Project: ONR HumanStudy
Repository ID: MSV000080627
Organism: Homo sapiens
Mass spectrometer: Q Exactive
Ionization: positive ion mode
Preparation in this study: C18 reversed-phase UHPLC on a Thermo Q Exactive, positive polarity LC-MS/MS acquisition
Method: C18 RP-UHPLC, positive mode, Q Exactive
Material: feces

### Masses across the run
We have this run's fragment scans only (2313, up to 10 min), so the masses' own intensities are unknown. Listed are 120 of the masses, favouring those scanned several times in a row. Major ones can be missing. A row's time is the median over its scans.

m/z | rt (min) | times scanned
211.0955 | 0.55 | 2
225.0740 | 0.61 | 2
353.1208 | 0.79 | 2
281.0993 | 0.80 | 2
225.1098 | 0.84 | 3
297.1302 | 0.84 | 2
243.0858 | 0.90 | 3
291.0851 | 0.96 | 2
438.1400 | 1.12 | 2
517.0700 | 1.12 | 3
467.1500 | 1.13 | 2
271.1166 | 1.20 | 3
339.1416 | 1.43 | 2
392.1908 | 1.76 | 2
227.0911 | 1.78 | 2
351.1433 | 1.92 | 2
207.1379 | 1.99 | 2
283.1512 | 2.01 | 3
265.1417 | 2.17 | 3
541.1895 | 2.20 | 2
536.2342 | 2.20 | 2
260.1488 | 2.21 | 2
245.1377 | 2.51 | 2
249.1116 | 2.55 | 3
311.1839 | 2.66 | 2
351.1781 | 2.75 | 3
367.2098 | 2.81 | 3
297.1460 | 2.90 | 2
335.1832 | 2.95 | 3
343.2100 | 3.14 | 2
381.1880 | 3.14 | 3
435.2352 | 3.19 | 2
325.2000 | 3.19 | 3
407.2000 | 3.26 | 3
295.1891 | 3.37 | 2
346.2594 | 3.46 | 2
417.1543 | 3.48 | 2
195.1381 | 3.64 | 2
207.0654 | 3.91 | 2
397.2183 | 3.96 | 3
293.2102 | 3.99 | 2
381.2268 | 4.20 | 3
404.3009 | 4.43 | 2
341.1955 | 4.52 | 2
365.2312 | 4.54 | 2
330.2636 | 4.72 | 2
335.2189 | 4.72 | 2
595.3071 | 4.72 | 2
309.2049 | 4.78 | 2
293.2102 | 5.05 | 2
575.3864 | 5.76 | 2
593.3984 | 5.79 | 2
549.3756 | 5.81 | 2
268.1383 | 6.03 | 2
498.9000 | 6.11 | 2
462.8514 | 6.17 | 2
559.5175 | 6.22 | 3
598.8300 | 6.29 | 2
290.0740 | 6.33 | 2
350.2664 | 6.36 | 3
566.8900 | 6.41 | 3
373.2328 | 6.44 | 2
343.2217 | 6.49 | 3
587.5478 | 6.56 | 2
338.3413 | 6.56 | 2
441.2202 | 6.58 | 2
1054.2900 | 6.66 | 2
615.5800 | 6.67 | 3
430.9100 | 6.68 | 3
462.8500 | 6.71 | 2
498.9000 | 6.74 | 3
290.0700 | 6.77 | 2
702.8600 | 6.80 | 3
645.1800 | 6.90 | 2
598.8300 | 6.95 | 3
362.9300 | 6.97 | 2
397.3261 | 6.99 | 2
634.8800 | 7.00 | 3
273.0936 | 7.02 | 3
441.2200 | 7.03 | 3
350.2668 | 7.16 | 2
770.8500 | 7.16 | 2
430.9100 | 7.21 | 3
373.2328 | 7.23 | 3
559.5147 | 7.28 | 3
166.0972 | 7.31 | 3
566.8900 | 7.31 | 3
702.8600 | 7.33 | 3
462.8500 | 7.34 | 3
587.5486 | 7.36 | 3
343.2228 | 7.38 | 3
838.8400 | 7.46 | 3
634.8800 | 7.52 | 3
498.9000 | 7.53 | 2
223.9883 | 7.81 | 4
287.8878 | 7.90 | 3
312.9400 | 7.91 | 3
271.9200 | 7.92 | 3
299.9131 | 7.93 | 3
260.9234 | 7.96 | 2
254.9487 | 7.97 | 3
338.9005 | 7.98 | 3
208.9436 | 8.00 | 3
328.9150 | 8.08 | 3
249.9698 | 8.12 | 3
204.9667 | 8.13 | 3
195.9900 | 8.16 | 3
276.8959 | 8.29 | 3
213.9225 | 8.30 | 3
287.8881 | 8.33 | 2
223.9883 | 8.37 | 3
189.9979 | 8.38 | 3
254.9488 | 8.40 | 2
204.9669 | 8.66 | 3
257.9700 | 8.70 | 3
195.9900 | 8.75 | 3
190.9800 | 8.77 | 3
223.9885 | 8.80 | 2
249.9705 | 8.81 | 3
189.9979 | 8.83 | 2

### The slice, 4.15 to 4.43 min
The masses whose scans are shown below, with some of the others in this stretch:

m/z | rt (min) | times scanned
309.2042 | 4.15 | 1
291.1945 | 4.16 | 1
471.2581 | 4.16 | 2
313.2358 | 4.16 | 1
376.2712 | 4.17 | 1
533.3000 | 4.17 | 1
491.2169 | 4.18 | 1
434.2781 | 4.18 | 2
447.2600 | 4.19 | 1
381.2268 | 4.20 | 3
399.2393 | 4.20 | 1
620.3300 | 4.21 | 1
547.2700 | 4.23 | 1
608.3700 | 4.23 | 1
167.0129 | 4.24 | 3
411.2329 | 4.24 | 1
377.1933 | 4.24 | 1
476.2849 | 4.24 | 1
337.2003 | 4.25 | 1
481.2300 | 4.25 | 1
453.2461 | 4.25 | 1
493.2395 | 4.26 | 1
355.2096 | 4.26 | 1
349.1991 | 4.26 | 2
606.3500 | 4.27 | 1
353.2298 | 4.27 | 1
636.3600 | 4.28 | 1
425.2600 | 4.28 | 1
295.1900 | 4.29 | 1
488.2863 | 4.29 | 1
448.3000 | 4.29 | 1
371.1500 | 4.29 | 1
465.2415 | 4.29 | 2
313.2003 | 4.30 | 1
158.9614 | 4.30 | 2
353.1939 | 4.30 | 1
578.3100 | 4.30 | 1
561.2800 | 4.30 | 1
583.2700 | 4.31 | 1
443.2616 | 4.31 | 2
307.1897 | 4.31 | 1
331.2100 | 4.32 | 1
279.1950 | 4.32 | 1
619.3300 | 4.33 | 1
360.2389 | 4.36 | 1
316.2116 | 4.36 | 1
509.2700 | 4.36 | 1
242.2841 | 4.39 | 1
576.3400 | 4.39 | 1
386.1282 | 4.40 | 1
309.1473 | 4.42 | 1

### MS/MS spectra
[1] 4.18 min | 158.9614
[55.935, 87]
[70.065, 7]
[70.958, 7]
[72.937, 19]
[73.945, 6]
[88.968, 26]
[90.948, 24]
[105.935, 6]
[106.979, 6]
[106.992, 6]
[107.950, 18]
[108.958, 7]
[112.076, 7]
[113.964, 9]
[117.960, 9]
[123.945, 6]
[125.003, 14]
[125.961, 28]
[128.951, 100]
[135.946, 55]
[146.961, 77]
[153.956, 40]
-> Likely salt cluster ion. (p = 0.80)

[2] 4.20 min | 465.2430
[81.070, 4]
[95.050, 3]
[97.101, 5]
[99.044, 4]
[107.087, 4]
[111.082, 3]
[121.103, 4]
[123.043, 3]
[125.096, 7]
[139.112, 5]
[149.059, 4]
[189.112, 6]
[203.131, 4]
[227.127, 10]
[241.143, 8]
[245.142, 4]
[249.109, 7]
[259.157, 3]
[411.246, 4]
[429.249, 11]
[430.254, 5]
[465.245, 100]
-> Ion C23H38NaO8+, likely [M+Na]+ of C23H38O8; structure open. Another ion of the same compound would help confirm this. (p = 0.79).
Peaks:
- m/z 465.245 C23H38NaO8+ (precursor)
- m/z 249.109 C12H18NaO4+
- m/z 227.127 C12H19O4+
- m/z 189.112 C9H17O4+
- m/z 149.059 C9H9O2+
- m/z 139.112 C9H15O+
- m/z 123.043 C7H7O2+
- m/z 111.082 C7H11O+
- m/z 107.087 C8H11+
- m/z 99.044 C5H7O2+
- m/z 97.101 C7H13+
- m/z 95.050 C6H7O+
- m/z 81.070 C6H9+

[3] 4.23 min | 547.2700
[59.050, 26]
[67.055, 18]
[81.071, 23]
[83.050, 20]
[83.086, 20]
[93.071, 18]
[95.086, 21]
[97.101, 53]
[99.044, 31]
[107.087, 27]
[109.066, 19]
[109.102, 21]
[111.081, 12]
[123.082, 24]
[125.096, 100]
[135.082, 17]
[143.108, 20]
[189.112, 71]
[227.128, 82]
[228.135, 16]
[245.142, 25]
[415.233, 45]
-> By mass alone: 109.102 C8H13+, 109.066 C7H9O+, 107.087 C8H11+, 97.101 C7H13+, 95.086 C7H11+, 93.071 C7H9+, 83.086 C6H11+, 83.050 C5H7O+, 81.071 C6H9+, 67.055 C5H7+, 59.050 C3H7O+. No confident formula. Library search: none.

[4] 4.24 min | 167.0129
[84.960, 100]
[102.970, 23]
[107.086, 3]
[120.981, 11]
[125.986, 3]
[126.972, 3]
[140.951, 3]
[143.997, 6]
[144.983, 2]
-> Likely inorganic or metal-containing ion. (p = 0.80)

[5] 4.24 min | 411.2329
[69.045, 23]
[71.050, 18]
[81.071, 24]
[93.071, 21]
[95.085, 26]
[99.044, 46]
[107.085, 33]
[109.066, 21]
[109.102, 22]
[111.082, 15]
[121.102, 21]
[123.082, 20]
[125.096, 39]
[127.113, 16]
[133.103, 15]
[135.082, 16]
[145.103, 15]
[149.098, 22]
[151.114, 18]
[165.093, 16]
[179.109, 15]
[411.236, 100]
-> By mass alone: 121.102 C9H13+, 111.082 C7H11O+, 109.102 C8H13+, 109.066 C7H9O+, 107.085 C8H11+, 95.085 C7H11+, 93.071 C7H9+, 81.071 C6H9+, 71.050 C4H7O+, 69.045 C3H5N2+. No confident formula. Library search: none.

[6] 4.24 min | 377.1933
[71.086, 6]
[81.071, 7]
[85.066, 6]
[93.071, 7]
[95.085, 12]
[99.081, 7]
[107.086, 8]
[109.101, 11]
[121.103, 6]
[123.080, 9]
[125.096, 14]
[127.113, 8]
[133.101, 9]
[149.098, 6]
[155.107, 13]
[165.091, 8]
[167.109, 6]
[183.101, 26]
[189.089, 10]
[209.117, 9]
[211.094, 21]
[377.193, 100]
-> Ion C19H30NaO6+, likely [M+Na]+ of C19H30O6; structure open. Another ion of the same compound would help confirm this. (p = 0.81).
Peaks:
- m/z 377.193 C19H30NaO6+ (precursor)
- m/z 211.094 C9H16NaO4+
- m/z 209.117 C12H17O3+
- m/z 189.089 C10H14NaO2+
- m/z 183.101 C10H15O3+
- m/z 165.091 C10H13O2+
- m/z 155.107 C9H15O2+
- m/z 133.101 C10H13+
- m/z 109.101 C8H13+
- m/z 107.086 C8H11+
- m/z 99.081 C6H11O+
- m/z 95.085 C7H11+
- m/z 93.071 C7H9+
- m/z 85.066 C5H9O+
- m/z 81.071 C6H9+
- m/z 71.086 C5H11+

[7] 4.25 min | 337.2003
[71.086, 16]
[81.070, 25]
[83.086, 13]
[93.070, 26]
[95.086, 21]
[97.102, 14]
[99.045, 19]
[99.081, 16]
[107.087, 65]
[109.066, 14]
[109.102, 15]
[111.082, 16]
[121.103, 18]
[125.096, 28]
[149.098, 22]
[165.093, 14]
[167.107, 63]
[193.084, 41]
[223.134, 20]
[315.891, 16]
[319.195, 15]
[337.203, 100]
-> Comes out with scan 6, and together they fit one molecule, C19H30O6, as [M+Na]+ there and [M+H-H2O]+ here. That would make the ion C19H29O5+.
Peaks:
- m/z 337.203 C19H29O5+ (precursor)
- m/z 223.134 C13H19O3+
- m/z 167.107 C10H15O2+
- m/z 111.082 C7H11O+
- m/z 109.102 C8H13+
- m/z 109.066 C7H9O+
- m/z 107.087 C8H11+
- m/z 99.081 C6H11O+
- m/z 99.045 C5H7O2+
- m/z 97.102 C7H13+
- m/z 95.086 C7H11+
- m/z 93.070 C7H9+
- m/z 83.086 C6H11+
- m/z 81.070 C6H9+
- m/z 71.086 C5H11+

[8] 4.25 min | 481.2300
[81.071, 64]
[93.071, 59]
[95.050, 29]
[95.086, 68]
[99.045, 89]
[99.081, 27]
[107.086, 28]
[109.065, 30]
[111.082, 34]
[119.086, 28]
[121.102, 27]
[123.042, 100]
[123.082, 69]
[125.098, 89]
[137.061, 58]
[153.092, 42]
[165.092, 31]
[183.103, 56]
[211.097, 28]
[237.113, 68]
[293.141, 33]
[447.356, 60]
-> By mass alone: 165.092 C10H13O2+, 121.102 C9H13+, 119.086 C9H11+, 111.082 C7H11O+, 109.065 C7H9O+, 107.086 C8H11+, 99.081 C6H11O+, 99.045 C5H7O2+, 95.086 C7H11+, 95.050 C6H7O+, 93.071 C7H9+, 81.071 C6H9+. No confident formula. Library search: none.

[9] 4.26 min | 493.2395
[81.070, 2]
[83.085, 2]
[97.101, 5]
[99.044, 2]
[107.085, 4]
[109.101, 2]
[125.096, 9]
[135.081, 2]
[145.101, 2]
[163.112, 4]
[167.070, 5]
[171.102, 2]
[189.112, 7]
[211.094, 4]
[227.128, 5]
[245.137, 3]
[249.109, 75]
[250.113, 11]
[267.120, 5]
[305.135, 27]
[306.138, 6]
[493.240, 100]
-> Ion C24H38NaO9+, likely [M+Na]+ of C24H38O9; structure open. (p = 0.85).
Peaks:
- m/z 493.240 C24H38NaO9+ (precursor)
- m/z 305.135 C15H22NaO5+
- m/z 267.120 C12H20NaO5+
- m/z 249.109 C12H18NaO4+
- m/z 227.128 C12H19O4+
- m/z 211.094 C9H16NaO4+
- m/z 189.112 C9H17O4+
- m/z 167.070 C9H11O3+
- m/z 163.112 C11H15O+
- m/z 107.085 C8H11+
- m/z 97.101 C7H13+

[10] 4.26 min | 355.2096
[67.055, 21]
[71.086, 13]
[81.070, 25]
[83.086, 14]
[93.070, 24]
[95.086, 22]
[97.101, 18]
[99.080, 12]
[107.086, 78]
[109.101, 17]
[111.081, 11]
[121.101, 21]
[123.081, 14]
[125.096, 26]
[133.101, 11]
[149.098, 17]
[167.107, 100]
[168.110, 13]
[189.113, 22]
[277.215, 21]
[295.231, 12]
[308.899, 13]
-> Elutes with scan 6, and the two masses fit one molecule, C19H30O6, as [M+Na]+ there and [M+H]+ here. The ion is then C19H31O6+.
Peaks:
- m/z 277.215 C18H29O2+ (CH2O4 lost)
- m/z 189.113 C9H17O4+
- m/z 167.107 C10H15O2+
- m/z 133.101 C10H13+
- m/z 121.101 C9H13+
- m/z 111.081 C7H11O+
- m/z 109.101 C8H13+
- m/z 107.086 C8H11+
- m/z 99.080 C6H11O+
- m/z 97.101 C7H13+
- m/z 95.086 C7H11+
- m/z 93.070 C7H9+
- m/z 83.086 C6H11+
- m/z 81.070 C6H9+
- m/z 71.086 C5H11+
- m/z 67.055 C5H7+

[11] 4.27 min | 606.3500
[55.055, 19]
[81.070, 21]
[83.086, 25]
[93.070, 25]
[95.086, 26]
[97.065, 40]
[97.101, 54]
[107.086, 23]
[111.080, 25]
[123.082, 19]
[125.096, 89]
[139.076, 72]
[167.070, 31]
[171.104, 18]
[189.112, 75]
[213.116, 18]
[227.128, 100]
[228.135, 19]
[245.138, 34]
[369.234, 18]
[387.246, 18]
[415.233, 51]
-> Best ion formula, uncertain: C29H52NO12+.
Peaks:
- m/z 415.233 C21H35O8+
- m/z 245.138 C12H21O5+
- m/z 227.128 C12H19O4+
- m/z 189.112 C9H17O4+
- m/z 167.070 C9H11O3+
- m/z 139.076 C8H11O2+
- m/z 111.080 C7H11O+
- m/z 107.086 C8H11+
- m/z 97.101 C7H13+
- m/z 97.065 C6H9O+
- m/z 95.086 C7H11+
- m/z 93.070 C7H9+
- m/z 83.086 C6H11+
- m/z 81.070 C6H9+
- m/z 55.055 C4H7+

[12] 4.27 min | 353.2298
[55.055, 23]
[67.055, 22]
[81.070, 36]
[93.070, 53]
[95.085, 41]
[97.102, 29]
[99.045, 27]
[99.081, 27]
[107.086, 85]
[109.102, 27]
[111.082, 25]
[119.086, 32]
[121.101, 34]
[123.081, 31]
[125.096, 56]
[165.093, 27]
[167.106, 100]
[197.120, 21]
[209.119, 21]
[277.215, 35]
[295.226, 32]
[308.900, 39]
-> By mass alone: 121.101 C9H13+, 119.086 C9H11+, 109.102 C8H13+, 107.086 C8H11+, 99.081 C6H11O+, 99.045 C5H7O2+, 97.102 C7H13+, 95.085 C7H11+, 93.070 C7H9+, 81.070 C6H9+, 67.055 C5H7+, 55.055 C4H7+. Candidate ion formulas, none certain: C20H33O5+, score 0.34. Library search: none. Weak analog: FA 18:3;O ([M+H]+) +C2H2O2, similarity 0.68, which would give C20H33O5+.

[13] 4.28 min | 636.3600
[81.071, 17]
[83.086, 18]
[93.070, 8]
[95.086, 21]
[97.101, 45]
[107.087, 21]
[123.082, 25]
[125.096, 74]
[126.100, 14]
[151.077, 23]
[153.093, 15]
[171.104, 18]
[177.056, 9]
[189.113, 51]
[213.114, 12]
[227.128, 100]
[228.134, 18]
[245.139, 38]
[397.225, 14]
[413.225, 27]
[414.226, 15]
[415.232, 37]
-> Best ion formula, uncertain: C30H54NO13+. (p = 0.88).
Peaks:
- m/z 415.232 C21H35O8+
- m/z 397.225 C21H33O7+
- m/z 245.139 C12H21O5+
- m/z 227.128 C12H19O4+
- m/z 189.113 C9H17O4+
- m/z 107.087 C8H11+
- m/z 97.101 C7H13+
- m/z 95.086 C7H11+
- m/z 93.070 C7H9+
- m/z 83.086 C6H11+
- m/z 81.071 C6H9+

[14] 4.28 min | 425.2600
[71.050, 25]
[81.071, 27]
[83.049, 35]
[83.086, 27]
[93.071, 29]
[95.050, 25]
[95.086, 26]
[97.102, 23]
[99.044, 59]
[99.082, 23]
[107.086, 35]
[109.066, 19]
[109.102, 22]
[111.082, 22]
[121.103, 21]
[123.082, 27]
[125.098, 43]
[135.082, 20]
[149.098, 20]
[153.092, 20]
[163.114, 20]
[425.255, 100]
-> By mass alone: 111.082 C7H11O+, 109.102 C8H13+, 109.066 C7H9O+, 107.086 C8H11+, 99.082 C6H11O+, 97.102 C7H13+, 95.086 C7H11+, 95.050 C6H7O+, 93.071 C7H9+, 83.086 C6H11+, 81.071 C6H9+, 71.050 C4H7O+. No confident formula. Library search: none.

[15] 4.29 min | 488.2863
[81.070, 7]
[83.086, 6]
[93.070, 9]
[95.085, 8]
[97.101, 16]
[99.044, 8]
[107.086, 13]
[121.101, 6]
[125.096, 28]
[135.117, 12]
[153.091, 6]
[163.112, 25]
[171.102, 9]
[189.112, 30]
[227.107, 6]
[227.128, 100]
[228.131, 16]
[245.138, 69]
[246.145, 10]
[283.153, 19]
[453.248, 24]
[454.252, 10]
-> Elutes with scan 9, and together they fit one molecule, C24H38O9, as [M+Na]+ there and [M+NH4]+ here. Without that clue: Losses from the precursor: H2O + NH3 to 453.248. By mass alone: 135.117 C10H15+, 121.101 C9H13+, 107.086 C8H11+, 97.101 C7H13+, 95.085 C7H11+, 93.070 C7H9+, 83.086 C6H11+, 81.070 C6H9+. Candidate ion formulas, none certain: C24H42NO9+, score 0.40. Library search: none.

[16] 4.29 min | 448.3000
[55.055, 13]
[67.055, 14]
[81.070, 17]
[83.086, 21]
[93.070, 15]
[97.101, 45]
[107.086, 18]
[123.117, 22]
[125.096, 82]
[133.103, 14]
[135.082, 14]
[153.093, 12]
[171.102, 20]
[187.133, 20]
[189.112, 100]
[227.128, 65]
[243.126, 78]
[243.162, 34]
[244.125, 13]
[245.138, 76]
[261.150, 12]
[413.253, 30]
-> Best ion formula, uncertain: C24H43NNaO5+. Another ion of the same compound would help confirm this. (p = 0.74).
Peaks:
- m/z 245.138 C12H21O5+
- m/z 227.128 C12H19O4+
- m/z 189.112 C9H17O4+
- m/z 187.133 C10H19O3+
- m/z 171.102 C9H15O3+
- m/z 123.117 C9H15+
- m/z 107.086 C8H11+
- m/z 97.101 C7H13+
- m/z 93.070 C7H9+
- m/z 83.086 C6H11+
- m/z 81.070 C6H9+
- m/z 67.055 C5H7+
- m/z 55.055 C4H7+

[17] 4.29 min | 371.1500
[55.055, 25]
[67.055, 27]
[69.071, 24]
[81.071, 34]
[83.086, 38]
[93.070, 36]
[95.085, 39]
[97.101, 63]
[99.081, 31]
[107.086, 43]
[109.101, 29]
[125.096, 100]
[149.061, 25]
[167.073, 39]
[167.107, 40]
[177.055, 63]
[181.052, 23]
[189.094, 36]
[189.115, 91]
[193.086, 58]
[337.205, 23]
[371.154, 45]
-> Best ion formula, uncertain: C21H23O6+. This scan alone may not settle the call. (p = 0.87).
Peaks:
- m/z 193.086 C11H13O3+
- m/z 177.055 C10H9O3+
- m/z 167.107 C10H15O2+
- m/z 109.101 C8H13+
- m/z 107.086 C8H11+
- m/z 99.081 C6H11O+
- m/z 97.101 C7H13+
- m/z 95.085 C7H11+
- m/z 93.070 C7H9+
- m/z 83.086 C6H11+
- m/z 81.071 C6H9+
- m/z 69.071 C5H9+
- m/z 67.055 C5H7+
- m/z 55.055 C4H7+

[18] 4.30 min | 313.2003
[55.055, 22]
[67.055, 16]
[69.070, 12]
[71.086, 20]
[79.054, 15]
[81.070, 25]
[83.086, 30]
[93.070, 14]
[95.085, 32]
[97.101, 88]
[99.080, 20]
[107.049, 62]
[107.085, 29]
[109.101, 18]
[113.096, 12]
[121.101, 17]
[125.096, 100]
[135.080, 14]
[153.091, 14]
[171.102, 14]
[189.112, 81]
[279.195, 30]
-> Best ion formula, uncertain: C17H29O5+. (p = 0.88).
Peaks:
- m/z 189.112 C9H17O4+
- m/z 171.102 C9H15O3+
- m/z 153.091 C9H13O2+
- m/z 135.080 C9H11O+
- m/z 121.101 C9H13+
- m/z 113.096 C7H13O+
- m/z 109.101 C8H13+
- m/z 107.085 C8H11+
- m/z 107.049 C7H7O+
- m/z 99.080 C6H11O+
- m/z 97.101 C7H13+
- m/z 95.085 C7H11+
- m/z 93.070 C7H9+
- m/z 83.086 C6H11+
- m/z 81.070 C6H9+
- m/z 79.054 C6H7+
- m/z 71.086 C5H11+
- m/z 69.070 C5H9+
- m/z 67.055 C5H7+
- m/z 55.055 C4H7+

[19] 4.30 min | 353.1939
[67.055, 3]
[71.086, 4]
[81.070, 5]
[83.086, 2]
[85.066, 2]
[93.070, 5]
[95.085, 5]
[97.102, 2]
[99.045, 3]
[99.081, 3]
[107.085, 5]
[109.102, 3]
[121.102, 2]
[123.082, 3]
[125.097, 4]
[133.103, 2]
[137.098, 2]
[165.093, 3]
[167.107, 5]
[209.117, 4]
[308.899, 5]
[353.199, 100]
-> Ion C19H29O6+, likely [M+H]+ of C19H28O6; structure open. This scan alone may not settle the call. (p = 0.71).
Peaks:
- m/z 353.199 C19H29O6+ (precursor)
- m/z 209.117 C12H17O3+
- m/z 167.107 C10H15O2+
- m/z 121.102 C9H13+
- m/z 109.102 C8H13+
- m/z 107.085 C8H11+
- m/z 99.081 C6H11O+
- m/z 99.045 C5H7O2+
- m/z 97.102 C7H13+
- m/z 95.085 C7H11+
- m/z 93.070 C7H9+
- m/z 85.066 C5H9O+
- m/z 83.086 C6H11+
- m/z 81.070 C6H9+
- m/z 71.086 C5H11+
- m/z 67.055 C5H7+

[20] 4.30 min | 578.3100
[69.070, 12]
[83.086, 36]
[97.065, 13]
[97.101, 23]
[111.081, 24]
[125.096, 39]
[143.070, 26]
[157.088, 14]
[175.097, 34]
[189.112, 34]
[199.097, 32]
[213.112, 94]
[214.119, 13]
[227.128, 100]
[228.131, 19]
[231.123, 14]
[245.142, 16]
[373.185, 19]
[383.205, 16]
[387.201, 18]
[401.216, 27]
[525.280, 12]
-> By mass alone: 97.101 C7H13+, 83.086 C6H11+, 69.070 C5H9+. Candidate ion formulas, none certain: C27H49NO10P+, score 0.18. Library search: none.

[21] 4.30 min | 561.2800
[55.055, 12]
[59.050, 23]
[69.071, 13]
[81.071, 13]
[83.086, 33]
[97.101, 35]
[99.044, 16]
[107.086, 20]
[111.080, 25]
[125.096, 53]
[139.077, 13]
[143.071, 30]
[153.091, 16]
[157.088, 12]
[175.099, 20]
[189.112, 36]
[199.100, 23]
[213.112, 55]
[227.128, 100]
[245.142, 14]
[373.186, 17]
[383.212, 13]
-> By mass alone: 107.086 C8H11+, 97.101 C7H13+, 83.086 C6H11+, 81.071 C6H9+, 69.071 C5H9+, 59.050 C3H7O+, 55.055 C4H7+. No confident formula. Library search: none.

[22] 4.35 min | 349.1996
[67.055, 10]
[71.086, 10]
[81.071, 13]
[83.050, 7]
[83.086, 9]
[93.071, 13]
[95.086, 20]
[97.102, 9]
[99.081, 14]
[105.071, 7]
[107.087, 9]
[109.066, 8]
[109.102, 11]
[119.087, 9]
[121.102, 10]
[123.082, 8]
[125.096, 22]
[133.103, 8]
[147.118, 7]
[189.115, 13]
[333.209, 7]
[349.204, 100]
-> By mass alone: 147.118 C11H15+, 121.102 C9H13+, 109.102 C8H13+, 109.066 C7H9O+, 107.087 C8H11+, 105.071 C8H9+, 99.081 C6H11O+, 97.102 C7H13+, 95.086 C7H11+, 93.071 C7H9+, 83.086 C6H11+, 81.071 C6H9+, 71.086 C5H11+, 67.055 C5H7+. No confident formula. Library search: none.

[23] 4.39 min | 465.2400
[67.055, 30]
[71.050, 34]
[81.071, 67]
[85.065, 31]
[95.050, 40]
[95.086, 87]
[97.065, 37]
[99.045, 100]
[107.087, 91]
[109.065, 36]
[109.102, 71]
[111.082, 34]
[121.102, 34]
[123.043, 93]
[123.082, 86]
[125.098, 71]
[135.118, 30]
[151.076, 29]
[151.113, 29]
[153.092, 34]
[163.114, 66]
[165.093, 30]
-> By mass alone: 121.102 C9H13+, 111.082 C7H11O+, 109.102 C8H13+, 109.065 C7H9O+, 107.087 C8H11+, 99.045 C5H7O2+, 97.065 C6H9O+, 95.086 C7H11+, 95.050 C6H7O+, 85.065 C5H9O+, 81.071 C6H9+, 71.050 C4H7O+, 67.055 C5H7+. No confident formula. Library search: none.

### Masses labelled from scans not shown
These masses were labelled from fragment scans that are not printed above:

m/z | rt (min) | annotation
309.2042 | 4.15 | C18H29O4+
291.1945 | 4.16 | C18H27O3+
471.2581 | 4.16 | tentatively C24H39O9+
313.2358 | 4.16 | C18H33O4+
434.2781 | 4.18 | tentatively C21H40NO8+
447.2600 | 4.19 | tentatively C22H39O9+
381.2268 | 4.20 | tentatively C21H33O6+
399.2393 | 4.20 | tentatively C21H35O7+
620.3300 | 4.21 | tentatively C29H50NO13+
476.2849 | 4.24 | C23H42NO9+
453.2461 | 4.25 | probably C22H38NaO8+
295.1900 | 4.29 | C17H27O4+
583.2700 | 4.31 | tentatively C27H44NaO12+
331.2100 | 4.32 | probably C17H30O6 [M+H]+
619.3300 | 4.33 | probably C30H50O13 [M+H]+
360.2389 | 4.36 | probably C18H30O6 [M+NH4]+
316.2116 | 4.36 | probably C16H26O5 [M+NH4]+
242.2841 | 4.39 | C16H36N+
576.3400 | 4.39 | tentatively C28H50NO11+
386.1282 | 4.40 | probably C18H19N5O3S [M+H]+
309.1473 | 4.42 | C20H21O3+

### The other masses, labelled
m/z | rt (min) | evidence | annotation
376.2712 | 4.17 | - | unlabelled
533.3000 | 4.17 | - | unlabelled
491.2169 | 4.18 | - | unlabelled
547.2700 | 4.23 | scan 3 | unlabelled
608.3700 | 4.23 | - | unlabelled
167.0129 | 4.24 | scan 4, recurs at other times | probably an inorganic or metal-containing ion (perhaps background, or a peak's tail)
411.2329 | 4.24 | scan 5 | unlabelled
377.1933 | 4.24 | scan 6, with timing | probably [M+Na]+ of the molecule that gives 355.2096 (C19H30O6)
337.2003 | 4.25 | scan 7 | probably C19H29O5+
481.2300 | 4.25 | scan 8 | unlabelled
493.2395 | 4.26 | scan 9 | probably C24H38O9 [M+Na]+
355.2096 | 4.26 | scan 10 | probably C19H30O6 [M+H]+
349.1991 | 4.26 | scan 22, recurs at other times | unlabelled (perhaps background, or a peak's tail)
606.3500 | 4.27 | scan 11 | tentatively C29H52NO12+
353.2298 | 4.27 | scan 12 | unlabelled
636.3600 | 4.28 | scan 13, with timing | probably [M+NH4]+ of the molecule that gives 619.3300 (C30H50O13)
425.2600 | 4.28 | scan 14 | unlabelled
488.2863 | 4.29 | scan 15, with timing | probably [M+NH4]+ of the molecule that gives 493.2395 (C24H38O9)
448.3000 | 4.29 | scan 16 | tentatively C24H43NNaO5+
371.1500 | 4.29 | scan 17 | tentatively C21H23O6+
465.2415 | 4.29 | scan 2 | probably C23H38O8 [M+Na]+
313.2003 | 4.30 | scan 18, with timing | probably [M+H-H2O]+ of the molecule that gives 331.2100 (C17H30O6)
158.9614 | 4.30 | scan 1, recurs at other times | probably a salt cluster ion (perhaps background, or a peak's tail)
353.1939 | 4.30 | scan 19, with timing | probably C19H28O6 [M+H]+, though it may just be [M+Na]+ of the molecule that gives 331.2100 (C17H30O6)
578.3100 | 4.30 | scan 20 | unlabelled
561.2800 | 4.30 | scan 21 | unlabelled
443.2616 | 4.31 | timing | probably [M+H]+ of the molecule that gives 465.2415 (C23H38O8)
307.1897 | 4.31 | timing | probably [M+H-2H2O]+ of the molecule that gives 360.2389 (C18H30O6)
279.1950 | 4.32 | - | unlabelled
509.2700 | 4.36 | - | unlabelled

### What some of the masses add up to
- At 4.26 min, 2 masses probably come from one molecule, C24H38O9: 493.2395 [M+Na]+ and 488.2863 [M+NH4]+.
- At 4.26 min, 2 masses probably come from one molecule, C19H30O6: 355.2096 [M+H]+ and 377.1933 [M+Na]+.
- At 4.29 min, 2 masses probably come from one molecule, C23H38O8: 465.2415 [M+Na]+ and 443.2616 [M+H]+.
- At 4.32 min, 2 masses probably come from one molecule, C17H30O6: 331.2100 [M+H]+ and 313.2003 [M+H-H2O]+.
- At 4.33 min, 2 masses probably come from one molecule, C30H50O13: 619.3300 [M+H]+ and 636.3600 [M+NH4]+.
- At 4.36 min, 2 masses probably come from one molecule, C18H30O6: 360.2389 [M+NH4]+ and 307.1897 [M+H-2H2O]+.